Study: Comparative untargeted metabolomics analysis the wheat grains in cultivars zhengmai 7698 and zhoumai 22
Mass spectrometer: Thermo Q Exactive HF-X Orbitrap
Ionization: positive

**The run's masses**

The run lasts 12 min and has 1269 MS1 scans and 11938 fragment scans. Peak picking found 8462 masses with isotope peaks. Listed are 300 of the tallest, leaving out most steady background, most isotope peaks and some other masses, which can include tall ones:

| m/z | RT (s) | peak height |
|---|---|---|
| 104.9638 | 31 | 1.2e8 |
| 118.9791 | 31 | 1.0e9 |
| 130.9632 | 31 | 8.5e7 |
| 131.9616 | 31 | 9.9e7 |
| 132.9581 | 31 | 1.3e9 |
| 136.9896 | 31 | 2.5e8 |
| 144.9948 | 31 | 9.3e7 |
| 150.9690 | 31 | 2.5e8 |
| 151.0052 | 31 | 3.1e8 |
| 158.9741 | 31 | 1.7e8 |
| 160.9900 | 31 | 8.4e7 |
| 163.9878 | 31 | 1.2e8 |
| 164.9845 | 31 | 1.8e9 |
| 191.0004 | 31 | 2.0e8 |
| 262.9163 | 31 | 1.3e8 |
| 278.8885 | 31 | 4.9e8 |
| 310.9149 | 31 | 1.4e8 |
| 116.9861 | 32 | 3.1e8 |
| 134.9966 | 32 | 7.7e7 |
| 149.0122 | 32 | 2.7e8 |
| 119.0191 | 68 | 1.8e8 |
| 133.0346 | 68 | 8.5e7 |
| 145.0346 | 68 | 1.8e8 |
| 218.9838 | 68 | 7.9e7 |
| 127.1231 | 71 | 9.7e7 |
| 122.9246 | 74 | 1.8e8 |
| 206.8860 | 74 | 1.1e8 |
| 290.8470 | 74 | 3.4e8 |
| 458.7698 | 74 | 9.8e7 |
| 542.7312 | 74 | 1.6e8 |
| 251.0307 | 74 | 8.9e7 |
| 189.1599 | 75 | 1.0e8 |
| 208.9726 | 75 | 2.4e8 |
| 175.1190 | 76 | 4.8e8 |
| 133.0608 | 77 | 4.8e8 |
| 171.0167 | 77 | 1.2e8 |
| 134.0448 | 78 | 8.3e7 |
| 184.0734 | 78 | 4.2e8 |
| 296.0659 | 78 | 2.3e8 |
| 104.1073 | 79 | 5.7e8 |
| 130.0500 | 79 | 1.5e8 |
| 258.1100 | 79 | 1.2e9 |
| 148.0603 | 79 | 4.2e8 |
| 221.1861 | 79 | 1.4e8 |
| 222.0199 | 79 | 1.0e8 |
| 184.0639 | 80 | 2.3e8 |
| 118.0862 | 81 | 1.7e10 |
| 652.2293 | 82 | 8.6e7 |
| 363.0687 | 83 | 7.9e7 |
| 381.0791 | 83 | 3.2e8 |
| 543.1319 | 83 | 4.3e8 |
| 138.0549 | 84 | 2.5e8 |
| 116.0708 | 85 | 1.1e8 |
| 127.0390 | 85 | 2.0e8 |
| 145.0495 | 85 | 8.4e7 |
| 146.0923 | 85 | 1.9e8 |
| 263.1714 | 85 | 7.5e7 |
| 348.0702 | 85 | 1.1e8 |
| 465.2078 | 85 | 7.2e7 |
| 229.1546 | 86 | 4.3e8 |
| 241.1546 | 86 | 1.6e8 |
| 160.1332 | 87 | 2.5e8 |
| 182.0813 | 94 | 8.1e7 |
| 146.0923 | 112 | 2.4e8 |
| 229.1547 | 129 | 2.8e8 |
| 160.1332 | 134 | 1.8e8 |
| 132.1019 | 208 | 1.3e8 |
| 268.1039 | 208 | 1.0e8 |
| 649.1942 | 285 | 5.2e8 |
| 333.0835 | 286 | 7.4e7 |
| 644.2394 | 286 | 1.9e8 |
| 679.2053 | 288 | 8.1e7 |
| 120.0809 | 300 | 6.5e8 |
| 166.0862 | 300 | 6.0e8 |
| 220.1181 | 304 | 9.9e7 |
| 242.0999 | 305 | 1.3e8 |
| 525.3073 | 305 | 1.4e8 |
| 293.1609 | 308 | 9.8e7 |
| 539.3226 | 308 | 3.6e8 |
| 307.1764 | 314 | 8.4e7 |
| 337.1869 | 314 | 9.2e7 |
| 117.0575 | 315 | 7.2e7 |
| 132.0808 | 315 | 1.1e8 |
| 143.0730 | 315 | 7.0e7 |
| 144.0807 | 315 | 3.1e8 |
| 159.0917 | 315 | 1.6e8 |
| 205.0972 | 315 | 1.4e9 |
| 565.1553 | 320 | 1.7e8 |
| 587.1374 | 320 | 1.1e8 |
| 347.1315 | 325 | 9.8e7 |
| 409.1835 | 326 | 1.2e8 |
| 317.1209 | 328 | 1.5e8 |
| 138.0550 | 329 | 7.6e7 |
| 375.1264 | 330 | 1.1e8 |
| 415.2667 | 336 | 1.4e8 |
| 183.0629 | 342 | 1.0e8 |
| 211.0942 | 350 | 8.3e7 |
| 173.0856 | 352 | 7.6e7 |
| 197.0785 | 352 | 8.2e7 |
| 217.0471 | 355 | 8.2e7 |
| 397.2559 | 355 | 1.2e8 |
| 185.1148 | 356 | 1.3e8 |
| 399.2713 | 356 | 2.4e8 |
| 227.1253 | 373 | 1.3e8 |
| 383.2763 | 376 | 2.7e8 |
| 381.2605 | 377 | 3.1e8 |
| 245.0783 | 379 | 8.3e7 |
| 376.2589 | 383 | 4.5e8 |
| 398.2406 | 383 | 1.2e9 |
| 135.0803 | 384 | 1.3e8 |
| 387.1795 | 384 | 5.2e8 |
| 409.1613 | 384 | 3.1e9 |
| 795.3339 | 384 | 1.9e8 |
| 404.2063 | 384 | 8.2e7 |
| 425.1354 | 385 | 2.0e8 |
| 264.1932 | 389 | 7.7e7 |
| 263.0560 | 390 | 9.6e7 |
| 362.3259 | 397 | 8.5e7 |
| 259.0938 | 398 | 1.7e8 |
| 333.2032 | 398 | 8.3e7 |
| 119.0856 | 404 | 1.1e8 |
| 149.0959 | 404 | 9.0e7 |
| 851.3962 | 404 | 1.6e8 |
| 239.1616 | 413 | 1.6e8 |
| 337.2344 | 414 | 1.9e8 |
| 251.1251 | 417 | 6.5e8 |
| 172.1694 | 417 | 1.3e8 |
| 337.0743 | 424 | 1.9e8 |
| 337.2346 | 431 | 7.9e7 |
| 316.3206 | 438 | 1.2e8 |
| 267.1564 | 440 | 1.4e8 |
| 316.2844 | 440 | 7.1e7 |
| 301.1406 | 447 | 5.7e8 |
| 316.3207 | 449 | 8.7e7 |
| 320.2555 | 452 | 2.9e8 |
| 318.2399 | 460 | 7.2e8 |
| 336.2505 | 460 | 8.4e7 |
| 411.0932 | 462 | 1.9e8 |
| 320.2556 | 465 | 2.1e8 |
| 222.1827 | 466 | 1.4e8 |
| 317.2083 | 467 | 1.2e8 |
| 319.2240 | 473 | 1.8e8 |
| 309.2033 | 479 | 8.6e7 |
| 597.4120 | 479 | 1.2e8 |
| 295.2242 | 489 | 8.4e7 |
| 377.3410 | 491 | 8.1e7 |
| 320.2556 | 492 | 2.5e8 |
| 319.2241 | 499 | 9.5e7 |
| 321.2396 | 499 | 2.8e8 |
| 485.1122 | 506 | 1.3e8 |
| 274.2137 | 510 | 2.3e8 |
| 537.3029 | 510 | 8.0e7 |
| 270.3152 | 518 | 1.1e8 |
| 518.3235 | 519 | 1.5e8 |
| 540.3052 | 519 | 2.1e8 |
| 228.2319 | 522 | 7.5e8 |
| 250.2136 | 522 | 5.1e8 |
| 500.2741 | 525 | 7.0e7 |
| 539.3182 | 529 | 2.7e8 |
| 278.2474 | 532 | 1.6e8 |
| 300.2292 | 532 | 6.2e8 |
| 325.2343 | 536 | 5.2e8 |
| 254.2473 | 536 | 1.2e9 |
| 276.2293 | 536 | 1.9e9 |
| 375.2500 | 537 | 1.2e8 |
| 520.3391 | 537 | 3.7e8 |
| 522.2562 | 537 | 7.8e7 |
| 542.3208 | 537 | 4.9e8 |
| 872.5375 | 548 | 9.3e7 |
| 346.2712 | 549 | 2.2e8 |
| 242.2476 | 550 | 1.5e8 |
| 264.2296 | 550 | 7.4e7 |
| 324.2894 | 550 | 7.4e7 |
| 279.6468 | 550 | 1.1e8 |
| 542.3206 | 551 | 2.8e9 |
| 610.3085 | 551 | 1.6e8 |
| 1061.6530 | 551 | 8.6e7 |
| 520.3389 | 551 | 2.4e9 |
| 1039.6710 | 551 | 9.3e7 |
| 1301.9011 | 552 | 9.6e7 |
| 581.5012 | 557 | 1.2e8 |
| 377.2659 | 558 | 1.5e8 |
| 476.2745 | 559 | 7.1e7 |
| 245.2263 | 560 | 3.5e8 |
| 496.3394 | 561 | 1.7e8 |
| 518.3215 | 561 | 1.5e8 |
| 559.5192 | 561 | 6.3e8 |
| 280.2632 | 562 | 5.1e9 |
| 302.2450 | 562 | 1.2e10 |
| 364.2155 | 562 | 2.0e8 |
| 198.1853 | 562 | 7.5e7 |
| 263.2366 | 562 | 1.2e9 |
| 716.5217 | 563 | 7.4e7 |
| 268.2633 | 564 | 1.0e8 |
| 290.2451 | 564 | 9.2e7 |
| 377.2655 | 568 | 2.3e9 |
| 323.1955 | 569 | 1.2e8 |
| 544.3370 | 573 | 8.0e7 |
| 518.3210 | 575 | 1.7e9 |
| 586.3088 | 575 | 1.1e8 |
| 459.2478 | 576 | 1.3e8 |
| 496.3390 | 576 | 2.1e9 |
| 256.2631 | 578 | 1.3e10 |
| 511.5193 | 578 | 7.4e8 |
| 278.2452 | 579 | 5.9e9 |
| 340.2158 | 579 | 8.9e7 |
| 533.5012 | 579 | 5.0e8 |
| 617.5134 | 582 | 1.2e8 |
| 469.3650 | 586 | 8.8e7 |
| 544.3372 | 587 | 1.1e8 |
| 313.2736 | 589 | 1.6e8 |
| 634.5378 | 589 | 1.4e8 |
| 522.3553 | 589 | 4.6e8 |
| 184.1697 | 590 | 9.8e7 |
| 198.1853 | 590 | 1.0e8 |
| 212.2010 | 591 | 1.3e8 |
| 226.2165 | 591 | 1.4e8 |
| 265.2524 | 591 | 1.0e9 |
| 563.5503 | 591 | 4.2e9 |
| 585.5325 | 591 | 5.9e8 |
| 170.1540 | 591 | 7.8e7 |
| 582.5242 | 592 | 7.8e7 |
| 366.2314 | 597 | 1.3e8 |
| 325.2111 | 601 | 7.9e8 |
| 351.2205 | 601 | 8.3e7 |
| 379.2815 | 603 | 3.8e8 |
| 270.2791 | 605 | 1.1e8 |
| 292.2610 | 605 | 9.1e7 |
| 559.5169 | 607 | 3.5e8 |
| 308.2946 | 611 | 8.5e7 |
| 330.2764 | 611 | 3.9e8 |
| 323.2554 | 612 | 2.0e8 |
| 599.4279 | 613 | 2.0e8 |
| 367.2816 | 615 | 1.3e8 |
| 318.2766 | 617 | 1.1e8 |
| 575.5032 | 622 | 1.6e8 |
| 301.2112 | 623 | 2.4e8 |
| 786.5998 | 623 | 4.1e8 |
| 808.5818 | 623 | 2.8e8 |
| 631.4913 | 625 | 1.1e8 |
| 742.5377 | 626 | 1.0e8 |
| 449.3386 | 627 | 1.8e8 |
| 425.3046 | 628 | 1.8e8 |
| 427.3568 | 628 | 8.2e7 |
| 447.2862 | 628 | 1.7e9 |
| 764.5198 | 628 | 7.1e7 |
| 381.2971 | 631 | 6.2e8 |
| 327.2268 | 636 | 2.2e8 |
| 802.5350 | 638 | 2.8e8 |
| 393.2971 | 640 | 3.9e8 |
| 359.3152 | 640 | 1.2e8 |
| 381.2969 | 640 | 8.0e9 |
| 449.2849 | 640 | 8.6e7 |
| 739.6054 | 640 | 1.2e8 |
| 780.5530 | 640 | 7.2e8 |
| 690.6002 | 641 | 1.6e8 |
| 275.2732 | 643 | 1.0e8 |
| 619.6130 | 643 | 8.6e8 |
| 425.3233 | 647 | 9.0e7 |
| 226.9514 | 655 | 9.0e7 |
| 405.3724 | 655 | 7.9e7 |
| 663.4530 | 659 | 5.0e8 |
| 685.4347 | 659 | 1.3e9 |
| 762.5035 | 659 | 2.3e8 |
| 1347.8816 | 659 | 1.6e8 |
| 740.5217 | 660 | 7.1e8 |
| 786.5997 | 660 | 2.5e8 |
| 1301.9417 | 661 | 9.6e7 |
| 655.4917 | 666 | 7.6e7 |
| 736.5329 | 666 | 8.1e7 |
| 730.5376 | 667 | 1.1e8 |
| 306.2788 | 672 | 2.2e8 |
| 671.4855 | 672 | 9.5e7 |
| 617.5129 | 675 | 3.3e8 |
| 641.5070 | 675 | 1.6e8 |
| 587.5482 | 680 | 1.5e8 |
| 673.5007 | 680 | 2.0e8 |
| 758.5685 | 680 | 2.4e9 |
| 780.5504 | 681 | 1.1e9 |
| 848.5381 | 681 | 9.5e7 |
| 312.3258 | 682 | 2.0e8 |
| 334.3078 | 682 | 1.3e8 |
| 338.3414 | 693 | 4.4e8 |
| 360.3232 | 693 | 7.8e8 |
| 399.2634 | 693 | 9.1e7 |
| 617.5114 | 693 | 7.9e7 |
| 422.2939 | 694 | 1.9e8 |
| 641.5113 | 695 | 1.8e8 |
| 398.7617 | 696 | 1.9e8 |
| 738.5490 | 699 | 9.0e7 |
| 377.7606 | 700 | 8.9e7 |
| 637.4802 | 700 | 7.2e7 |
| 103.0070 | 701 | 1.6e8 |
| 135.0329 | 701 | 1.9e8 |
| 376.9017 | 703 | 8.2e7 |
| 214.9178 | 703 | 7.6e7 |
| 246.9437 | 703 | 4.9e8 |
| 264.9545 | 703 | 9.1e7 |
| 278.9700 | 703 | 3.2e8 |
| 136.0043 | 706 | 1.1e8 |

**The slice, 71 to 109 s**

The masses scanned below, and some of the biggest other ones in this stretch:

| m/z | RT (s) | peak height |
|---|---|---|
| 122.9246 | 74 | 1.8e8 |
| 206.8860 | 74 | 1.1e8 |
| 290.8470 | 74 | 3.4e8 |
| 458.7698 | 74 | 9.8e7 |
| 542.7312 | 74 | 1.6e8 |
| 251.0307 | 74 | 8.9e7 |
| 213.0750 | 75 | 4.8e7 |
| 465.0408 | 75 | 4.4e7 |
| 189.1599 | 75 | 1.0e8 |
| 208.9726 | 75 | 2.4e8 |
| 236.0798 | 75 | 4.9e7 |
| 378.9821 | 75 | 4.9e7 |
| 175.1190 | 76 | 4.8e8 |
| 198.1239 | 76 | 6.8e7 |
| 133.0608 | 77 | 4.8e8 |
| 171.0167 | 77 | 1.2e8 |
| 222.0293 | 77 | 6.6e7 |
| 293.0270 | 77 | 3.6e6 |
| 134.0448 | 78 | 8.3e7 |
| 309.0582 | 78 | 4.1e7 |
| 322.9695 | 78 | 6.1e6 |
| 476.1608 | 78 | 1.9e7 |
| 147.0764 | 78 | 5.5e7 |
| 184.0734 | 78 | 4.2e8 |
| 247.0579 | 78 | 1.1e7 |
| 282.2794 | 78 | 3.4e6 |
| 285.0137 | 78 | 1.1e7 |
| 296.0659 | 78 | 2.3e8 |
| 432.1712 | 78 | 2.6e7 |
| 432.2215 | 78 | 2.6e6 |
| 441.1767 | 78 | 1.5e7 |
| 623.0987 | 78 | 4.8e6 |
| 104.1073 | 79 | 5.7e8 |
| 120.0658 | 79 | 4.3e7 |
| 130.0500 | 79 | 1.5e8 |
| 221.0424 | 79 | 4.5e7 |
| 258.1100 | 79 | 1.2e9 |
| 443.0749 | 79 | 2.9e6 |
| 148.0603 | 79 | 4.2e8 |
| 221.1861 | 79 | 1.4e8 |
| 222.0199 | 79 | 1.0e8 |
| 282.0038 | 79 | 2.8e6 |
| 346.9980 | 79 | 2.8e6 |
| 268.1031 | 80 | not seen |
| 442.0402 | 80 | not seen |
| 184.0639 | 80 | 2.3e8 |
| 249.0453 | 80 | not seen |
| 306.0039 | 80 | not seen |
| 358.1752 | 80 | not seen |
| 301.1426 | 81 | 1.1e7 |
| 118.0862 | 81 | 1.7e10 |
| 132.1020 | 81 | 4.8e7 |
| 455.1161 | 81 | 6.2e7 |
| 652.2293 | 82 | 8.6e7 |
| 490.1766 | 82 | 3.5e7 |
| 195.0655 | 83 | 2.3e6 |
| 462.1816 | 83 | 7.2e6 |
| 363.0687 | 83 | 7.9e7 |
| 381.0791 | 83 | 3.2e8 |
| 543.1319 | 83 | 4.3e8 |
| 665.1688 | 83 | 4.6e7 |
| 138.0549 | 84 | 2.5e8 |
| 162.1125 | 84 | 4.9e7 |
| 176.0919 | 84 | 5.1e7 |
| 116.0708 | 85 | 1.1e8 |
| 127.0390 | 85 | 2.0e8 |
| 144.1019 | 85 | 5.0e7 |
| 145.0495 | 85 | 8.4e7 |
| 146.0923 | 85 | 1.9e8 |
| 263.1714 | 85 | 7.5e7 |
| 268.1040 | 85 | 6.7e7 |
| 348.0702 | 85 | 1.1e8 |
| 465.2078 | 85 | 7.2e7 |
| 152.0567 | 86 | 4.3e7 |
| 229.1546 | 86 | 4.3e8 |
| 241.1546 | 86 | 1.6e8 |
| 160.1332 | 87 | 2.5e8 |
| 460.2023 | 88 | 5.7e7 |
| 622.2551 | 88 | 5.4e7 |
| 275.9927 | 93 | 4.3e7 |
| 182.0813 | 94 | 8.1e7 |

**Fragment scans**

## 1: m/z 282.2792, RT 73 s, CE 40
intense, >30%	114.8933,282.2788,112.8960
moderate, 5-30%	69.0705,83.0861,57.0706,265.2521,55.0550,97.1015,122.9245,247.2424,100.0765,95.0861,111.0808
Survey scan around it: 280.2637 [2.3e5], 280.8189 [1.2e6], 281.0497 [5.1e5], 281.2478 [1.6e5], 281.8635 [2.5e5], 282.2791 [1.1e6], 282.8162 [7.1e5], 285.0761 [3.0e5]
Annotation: Ion formula C18H36NO+; adduct and structure open. Much of the strong signal is not assigned to this ion.

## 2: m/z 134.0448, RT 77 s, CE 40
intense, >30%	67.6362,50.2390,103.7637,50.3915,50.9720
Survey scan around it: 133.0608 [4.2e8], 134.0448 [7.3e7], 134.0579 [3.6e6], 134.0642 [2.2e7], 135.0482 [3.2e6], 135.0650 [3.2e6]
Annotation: Ion formula C4H8NO4+; adduct and structure open. A better scan would help confirm this. Much of the strong signal is not assigned to this ion.

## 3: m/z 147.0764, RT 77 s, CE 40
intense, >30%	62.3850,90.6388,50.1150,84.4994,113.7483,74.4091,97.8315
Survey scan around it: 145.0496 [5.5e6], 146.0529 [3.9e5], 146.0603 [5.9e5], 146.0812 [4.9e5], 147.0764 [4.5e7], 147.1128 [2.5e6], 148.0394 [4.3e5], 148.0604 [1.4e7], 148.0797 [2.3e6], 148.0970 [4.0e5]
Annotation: Ion formula C5H11N2O3+; adduct and structure open. A better scan would help confirm this. Much of the strong signal is not assigned to this ion.

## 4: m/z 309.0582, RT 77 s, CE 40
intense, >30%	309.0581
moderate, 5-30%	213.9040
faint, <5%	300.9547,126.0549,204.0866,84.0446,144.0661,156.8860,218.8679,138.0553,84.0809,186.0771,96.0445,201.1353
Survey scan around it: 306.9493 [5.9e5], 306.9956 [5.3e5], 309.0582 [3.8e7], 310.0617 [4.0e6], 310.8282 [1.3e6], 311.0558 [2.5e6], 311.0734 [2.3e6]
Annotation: Low-mass fragments fit 144.0661 C6H10NO3+, 138.0553 C7H8NO2+, 84.0809 C5H10N+, 84.0446 C4H6NO+.

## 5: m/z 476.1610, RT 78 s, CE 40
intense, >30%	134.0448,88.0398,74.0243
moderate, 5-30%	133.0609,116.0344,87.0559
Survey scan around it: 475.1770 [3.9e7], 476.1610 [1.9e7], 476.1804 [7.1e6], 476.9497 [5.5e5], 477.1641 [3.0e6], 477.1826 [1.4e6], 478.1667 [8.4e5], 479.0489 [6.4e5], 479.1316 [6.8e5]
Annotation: Low-mass fragments fit 116.0344 C4H6NO3+, 88.0398 C3H6NO2+, 87.0559 C3H7N2O+, 74.0243 C2H4NO2+.

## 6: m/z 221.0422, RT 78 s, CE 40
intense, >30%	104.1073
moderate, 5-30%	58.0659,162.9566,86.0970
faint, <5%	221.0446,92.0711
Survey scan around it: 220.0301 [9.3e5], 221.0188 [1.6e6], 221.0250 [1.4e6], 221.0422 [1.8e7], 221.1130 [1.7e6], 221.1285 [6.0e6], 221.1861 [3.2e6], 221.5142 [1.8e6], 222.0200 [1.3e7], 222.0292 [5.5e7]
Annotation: Low-mass fragments fit 58.0659 C3H8N+.

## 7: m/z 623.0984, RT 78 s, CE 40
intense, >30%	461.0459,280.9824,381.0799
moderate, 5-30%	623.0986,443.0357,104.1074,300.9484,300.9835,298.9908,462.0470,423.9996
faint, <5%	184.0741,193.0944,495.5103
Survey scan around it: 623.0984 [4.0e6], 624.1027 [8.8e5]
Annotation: Mass differences fit C6H10O5 to 461.0459, C6H12O6 to 443.0357. Low-mass fragments fit 104.1074 C5H14NO+.

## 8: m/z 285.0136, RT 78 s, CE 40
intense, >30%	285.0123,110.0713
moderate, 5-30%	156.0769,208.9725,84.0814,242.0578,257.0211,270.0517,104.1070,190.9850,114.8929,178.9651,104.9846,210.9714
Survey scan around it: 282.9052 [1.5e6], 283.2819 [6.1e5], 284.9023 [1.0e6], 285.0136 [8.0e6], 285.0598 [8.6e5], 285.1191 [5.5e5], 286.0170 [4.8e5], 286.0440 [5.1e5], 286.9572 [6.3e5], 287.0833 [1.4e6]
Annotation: Low-mass fragments fit 84.0814 C5H10N+. Commonly read as 84.0814 (lysine or pipecolate immonium), though other structures fit.

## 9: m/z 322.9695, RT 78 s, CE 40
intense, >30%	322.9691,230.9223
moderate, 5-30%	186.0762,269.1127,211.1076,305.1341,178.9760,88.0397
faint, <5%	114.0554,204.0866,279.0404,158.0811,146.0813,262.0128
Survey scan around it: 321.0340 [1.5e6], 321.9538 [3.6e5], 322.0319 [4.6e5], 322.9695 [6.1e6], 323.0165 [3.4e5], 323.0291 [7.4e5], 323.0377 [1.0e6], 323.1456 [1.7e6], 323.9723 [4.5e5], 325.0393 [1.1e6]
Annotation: Low-mass fragments fit 114.0554 C5H8NO2+, 88.0397 C3H6NO2+.

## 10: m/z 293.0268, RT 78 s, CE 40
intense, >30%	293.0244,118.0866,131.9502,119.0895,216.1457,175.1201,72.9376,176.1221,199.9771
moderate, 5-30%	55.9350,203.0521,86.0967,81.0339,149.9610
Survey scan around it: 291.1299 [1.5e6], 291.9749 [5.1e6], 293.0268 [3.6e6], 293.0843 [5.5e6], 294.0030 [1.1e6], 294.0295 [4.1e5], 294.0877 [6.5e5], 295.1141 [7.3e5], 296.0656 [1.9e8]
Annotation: Low-mass fragments fit 86.0967 C5H12N+, 81.0339 C5H5O+. Commonly read as 86.0967 (leucine or isoleucine immonium), though other structures fit. The spectrum may be mixed.

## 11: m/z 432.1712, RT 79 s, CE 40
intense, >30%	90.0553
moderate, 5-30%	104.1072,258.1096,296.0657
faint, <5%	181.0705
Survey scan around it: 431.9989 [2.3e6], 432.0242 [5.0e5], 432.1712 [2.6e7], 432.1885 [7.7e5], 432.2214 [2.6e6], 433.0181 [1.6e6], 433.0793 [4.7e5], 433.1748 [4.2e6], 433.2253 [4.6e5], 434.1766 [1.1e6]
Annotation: Best ion formula, uncertain: C15H30NO13+. Another ion of the same compound would help confirm this. Estimated probability 0.61.
Annotated peaks: 258.1096 C12H18O6+• | 181.0705 C6H13O6+ | 104.1072 C5H14NO+ | 90.0553 C3H8NO2+

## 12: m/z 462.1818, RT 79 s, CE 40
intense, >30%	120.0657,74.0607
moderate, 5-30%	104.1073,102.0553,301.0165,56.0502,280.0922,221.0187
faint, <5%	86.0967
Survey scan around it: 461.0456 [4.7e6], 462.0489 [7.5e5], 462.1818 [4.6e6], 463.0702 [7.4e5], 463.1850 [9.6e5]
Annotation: Low-mass fragments fit 120.0657 C4H10NO3+, 104.1073 C5H14NO+, 102.0553 C4H8NO2+, 74.0607 C3H8NO+, 56.0502 C3H6N+. Commonly read as 104.1073 (choline), though other structures fit.

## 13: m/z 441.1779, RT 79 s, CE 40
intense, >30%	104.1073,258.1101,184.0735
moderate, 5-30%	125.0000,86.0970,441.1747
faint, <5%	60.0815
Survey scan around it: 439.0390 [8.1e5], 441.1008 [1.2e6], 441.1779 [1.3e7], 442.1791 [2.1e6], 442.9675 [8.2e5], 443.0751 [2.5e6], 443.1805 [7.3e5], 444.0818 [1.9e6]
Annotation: Tentative formulas, best first: C25H26N2NaO4+ 0.09. Low-mass fragments fit 104.1073 C5H14NO+, 86.0970 C5H12N+. Commonly read as 104.1073 (choline), though other structures fit.

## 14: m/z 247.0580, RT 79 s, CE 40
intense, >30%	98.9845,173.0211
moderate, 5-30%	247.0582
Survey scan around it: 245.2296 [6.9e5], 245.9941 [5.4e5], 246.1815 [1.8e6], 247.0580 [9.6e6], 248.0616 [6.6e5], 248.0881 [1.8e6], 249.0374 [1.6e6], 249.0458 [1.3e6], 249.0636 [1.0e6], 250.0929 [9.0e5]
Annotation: [M+H]+ of C6H15O8P, probably glycero-3-phospho-(1'-glycerol), O=P(O)(OCC(O)CO)OCC(O)CO. Estimated probability 0.72.
Annotated peaks: 247.0582 C6H16O8P+ (precursor) | 173.0211 C3H10O6P+ (loss of C3H6O2) | 98.9845 H4O4P+
Ranked candidates for C6H15O8P [M+H]+: glycero-3-phospho-(1'-glycerol), O=P(O)(OCC(O)CO)OCC(O)CO 0.72 | O=P(O)(OCC(O)CO)OC(CO)CO 0.04 | not listed 0.24

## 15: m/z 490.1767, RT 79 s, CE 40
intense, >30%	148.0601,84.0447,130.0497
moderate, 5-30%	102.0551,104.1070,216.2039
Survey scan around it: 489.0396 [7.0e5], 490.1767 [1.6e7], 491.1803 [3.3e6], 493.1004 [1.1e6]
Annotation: Probably not a sample metabolite as such: magnesium adduct ion, MgC17H30N4O11+. Estimated probability 0.56.

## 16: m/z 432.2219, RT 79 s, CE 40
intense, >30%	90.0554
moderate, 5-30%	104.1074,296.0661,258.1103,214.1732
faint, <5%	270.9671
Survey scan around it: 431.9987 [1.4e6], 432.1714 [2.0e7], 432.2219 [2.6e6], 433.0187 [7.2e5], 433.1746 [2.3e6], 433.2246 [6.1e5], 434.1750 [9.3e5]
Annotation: Tentative formulas, best first: C20H34NO9+ 0.67. Low-mass fragments fit 104.1074 C5H14NO+, 90.0554 C3H8NO2+. Commonly read as 104.1074 (choline), though other structures fit. The spectrum may be mixed.

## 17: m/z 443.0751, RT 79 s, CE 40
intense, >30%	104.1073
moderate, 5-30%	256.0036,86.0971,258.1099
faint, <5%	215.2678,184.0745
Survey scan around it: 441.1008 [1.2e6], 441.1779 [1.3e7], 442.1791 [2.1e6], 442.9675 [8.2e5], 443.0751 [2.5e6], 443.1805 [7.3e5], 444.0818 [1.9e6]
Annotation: Low-mass fragments fit 104.1073 C5H14NO+, 86.0971 C5H12N+. Commonly read as 104.1073 (choline), though other structures fit.

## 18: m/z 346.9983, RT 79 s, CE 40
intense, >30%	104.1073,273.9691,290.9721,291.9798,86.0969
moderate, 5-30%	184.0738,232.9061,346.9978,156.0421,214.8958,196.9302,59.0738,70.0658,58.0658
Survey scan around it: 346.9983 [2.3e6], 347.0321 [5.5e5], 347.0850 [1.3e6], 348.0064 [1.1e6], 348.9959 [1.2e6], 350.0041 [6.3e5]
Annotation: Low-mass fragments fit 104.1073 C5H14NO+, 86.0969 C5H12N+, 70.0658 C4H8N+, 58.0658 C3H8N+. Commonly read as 104.1073 (choline), though other structures fit.

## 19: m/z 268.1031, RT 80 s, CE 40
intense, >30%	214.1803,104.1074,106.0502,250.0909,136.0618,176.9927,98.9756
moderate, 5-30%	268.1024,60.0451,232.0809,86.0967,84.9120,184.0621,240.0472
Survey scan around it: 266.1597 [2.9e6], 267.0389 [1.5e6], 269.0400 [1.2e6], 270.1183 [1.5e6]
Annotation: Best ion formula, uncertain: C9H18NO8+.

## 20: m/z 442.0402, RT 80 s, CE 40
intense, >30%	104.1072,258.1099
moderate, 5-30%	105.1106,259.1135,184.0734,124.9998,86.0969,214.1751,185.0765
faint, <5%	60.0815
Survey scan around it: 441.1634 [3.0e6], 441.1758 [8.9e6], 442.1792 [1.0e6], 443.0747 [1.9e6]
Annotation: Low-mass fragments fit 104.1072 C5H14NO+, 86.0969 C5H12N+. Commonly read as 104.1072 (choline), though other structures fit.

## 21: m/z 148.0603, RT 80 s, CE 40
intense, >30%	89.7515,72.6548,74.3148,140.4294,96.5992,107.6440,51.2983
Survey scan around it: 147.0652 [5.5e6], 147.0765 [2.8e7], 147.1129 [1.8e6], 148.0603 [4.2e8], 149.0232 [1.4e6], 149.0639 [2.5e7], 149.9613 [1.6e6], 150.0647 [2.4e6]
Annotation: Best ion formula, uncertain: C5H10NO4+. A better scan would help confirm this. Much of the strong signal is not assigned to this ion.

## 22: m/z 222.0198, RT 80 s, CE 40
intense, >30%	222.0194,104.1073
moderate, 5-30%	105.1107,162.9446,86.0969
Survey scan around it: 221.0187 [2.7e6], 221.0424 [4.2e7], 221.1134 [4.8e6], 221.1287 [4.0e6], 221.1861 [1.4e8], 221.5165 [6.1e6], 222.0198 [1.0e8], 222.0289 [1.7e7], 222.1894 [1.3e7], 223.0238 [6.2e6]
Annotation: Ion formula C5H13KNO4S+; adduct and structure open. Another ion of the same compound would help confirm this.

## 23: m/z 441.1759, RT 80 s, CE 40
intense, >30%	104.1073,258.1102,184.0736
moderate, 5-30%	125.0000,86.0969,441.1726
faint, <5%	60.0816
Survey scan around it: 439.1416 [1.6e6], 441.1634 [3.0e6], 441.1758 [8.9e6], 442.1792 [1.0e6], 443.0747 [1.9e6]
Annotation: Low-mass fragments fit 104.1073 C5H14NO+, 86.0969 C5H12N+. Commonly read as 104.1073 (choline), though other structures fit.

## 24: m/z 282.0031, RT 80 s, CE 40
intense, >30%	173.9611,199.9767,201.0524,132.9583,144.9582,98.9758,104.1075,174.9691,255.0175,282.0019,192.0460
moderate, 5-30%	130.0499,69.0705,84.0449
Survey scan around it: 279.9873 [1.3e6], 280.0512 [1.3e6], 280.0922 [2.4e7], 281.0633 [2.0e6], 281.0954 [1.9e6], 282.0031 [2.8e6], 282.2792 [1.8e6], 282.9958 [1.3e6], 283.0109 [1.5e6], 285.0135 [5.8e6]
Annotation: Low-mass fragments fit 130.0499 C5H8NO3+, 84.0449 C4H6NO+, 69.0705 C5H9+. Commonly read as 84.0449 (glutamate or glutamine fragment), though other structures fit.

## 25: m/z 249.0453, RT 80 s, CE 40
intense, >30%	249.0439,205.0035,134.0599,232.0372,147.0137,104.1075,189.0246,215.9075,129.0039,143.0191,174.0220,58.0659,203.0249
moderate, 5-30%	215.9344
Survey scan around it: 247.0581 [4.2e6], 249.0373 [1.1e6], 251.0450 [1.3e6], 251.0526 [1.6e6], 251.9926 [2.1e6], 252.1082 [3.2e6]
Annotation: Likely inorganic or metal-containing ion. A better scan would help confirm this. Estimated probability 0.78.

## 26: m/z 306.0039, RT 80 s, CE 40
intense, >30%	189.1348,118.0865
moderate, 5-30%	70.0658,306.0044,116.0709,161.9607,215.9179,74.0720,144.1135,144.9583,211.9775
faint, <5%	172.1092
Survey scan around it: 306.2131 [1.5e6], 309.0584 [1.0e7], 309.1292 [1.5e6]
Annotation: Low-mass fragments fit 74.0720 C2H8N3+, 70.0658 C4H8N+. Commonly read as 70.0658 (proline immonium), though other structures fit.

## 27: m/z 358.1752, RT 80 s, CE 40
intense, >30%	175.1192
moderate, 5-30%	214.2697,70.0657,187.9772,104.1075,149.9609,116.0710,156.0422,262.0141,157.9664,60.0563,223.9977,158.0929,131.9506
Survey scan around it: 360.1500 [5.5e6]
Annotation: Low-mass fragments fit 116.0710 C5H10NO2+, 104.1075 C5H14NO+, 70.0657 C4H8N+. Commonly read as 70.0657 (proline immonium), though other structures fit.

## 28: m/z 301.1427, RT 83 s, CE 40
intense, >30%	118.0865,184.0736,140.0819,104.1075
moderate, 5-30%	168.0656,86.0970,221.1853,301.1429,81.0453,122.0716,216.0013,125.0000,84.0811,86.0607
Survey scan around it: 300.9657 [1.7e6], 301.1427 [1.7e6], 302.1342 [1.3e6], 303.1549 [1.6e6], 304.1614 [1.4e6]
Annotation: Low-mass fragments fit 140.0819 C6H10N3O+, 122.0716 C6H8N3+, 118.0865 C5H12NO2+, 104.1075 C5H14NO+, 86.0970 C5H12N+, 86.0607 C4H8NO+, 84.0811 C5H10N+, 81.0453 C4H5N2+. Commonly read as 104.1075 (choline), though other structures fit. The spectrum may be mixed.

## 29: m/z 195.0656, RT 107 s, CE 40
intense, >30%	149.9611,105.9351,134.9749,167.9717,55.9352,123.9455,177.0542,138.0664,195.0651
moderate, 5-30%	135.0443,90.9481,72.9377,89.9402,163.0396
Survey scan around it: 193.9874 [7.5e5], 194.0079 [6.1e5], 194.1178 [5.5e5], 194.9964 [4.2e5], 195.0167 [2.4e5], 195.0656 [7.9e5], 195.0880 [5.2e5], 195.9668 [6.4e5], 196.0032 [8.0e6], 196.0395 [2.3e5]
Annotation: Best ion formula, uncertain: C10H11O4+. Another ion of the same compound would help confirm this. Much of the strong signal is not assigned to this ion. The spectrum may be mixed.

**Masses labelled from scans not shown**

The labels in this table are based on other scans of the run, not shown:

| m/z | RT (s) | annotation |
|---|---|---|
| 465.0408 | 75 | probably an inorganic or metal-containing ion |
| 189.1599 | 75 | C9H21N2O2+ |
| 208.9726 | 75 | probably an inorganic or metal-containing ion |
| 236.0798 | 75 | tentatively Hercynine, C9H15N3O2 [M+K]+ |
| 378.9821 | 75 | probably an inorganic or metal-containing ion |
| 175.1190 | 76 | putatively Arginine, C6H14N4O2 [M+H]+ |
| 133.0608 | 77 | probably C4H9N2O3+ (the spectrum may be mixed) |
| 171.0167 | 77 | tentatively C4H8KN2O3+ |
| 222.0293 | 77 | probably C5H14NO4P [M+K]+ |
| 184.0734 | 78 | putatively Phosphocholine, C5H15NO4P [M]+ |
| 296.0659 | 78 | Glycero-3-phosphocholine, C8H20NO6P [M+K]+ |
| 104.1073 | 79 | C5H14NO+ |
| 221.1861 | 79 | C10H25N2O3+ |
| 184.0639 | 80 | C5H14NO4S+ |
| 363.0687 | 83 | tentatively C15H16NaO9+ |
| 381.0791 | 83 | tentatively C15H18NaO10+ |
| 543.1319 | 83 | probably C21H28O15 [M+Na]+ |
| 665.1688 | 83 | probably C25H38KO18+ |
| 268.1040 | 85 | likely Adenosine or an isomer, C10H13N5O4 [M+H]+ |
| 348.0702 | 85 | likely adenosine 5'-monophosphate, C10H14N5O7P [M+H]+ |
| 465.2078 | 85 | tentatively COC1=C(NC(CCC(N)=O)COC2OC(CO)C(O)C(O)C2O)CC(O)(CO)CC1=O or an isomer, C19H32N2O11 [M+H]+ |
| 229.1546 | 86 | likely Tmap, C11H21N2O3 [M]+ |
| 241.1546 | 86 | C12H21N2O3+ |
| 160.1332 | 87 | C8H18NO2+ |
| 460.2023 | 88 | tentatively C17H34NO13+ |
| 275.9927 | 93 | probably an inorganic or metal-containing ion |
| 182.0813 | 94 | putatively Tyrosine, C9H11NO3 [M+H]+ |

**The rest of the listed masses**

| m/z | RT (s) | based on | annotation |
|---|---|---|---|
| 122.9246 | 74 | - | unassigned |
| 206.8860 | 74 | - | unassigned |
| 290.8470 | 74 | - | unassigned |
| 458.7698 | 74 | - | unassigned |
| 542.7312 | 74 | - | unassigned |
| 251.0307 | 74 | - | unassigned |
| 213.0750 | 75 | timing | probably [M+K]+ of the molecule that gives 175.1190 (putatively Arginine) |
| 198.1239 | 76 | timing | probably [M+H]+ of the molecule that gives 236.0798 (tentatively Hercynine) |
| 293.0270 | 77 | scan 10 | unassigned |
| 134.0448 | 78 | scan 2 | probably C4H8NO4+ (the spectrum may be mixed) |
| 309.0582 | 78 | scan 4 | unassigned |
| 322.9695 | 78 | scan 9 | unassigned |
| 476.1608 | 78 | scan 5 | unassigned |
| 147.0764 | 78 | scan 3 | probably C5H11N2O3+ (the spectrum may be mixed) |
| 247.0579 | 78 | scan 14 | likely glycero-3-phospho-(1'-glycerol), C6H15O8P [M+H]+ |
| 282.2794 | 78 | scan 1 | probably C18H36NO+ (the spectrum may be mixed) |
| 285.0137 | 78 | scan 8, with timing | probably [M+K]+ of the molecule that gives 247.0579 (likely glycero-3-phospho-(1'-glycerol)) |
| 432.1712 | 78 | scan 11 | tentatively C15H30NO13+ |
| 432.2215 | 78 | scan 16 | unassigned |
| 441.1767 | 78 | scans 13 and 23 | unassigned |
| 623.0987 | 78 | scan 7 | unassigned |
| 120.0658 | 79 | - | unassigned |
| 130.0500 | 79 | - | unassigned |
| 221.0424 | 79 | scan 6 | unassigned |
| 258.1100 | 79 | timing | probably [M+H]+ of the molecule that gives 296.0659 (Glycero-3-phosphocholine) |
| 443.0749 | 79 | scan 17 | unassigned |
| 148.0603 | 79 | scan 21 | tentatively C5H10NO4+ (the spectrum may be mixed) |
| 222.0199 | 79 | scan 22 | probably C5H13KNO4S+ |
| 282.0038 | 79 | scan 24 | unassigned |
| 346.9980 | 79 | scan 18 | unassigned |
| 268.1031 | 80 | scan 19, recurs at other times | tentatively C9H18NO8+ (not in the survey scan, so doubtful) (perhaps background, or a peak's tail) |
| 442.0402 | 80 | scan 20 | unassigned |
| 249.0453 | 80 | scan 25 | probably an inorganic or metal-containing ion (not in the survey scan, so doubtful) |
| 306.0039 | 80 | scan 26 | unassigned |
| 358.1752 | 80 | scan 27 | unassigned |
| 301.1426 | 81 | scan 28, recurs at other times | unassigned (perhaps background, or a peak's tail) |
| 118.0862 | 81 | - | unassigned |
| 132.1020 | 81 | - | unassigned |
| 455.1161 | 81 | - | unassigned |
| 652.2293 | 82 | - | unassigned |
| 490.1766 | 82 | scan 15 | probably a magnesium adduct ion |
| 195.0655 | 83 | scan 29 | tentatively C10H11O4+ (the spectrum may be mixed) |
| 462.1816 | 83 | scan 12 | unassigned |
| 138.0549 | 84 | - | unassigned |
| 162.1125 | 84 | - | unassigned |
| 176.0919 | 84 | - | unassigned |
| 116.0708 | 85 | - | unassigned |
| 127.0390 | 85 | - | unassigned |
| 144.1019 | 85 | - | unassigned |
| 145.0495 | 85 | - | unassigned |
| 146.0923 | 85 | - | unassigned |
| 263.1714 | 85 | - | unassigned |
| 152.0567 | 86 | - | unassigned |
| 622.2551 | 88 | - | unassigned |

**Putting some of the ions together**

- At 75 s, 2 masses probably come from one molecule, tentatively Hercynine (C9H15N3O2): 236.0798 [M+K]+ and 198.1239 [M+H]+.
- At 76 s, 2 masses probably come from one molecule, putatively Arginine (C6H14N4O2): 175.1190 [M+H]+ and 213.0750 [M+K]+.
- At 78 s, 2 masses probably come from one molecule, likely glycero-3-phospho-(1'-glycerol) (C6H15O8P): 247.0579 [M+H]+ and 285.0137 [M+K]+.
- At 78 s, 2 masses probably come from one molecule, Glycero-3-phosphocholine (C8H20NO6P): 296.0659 [M+K]+ and 258.1100 [M+H]+.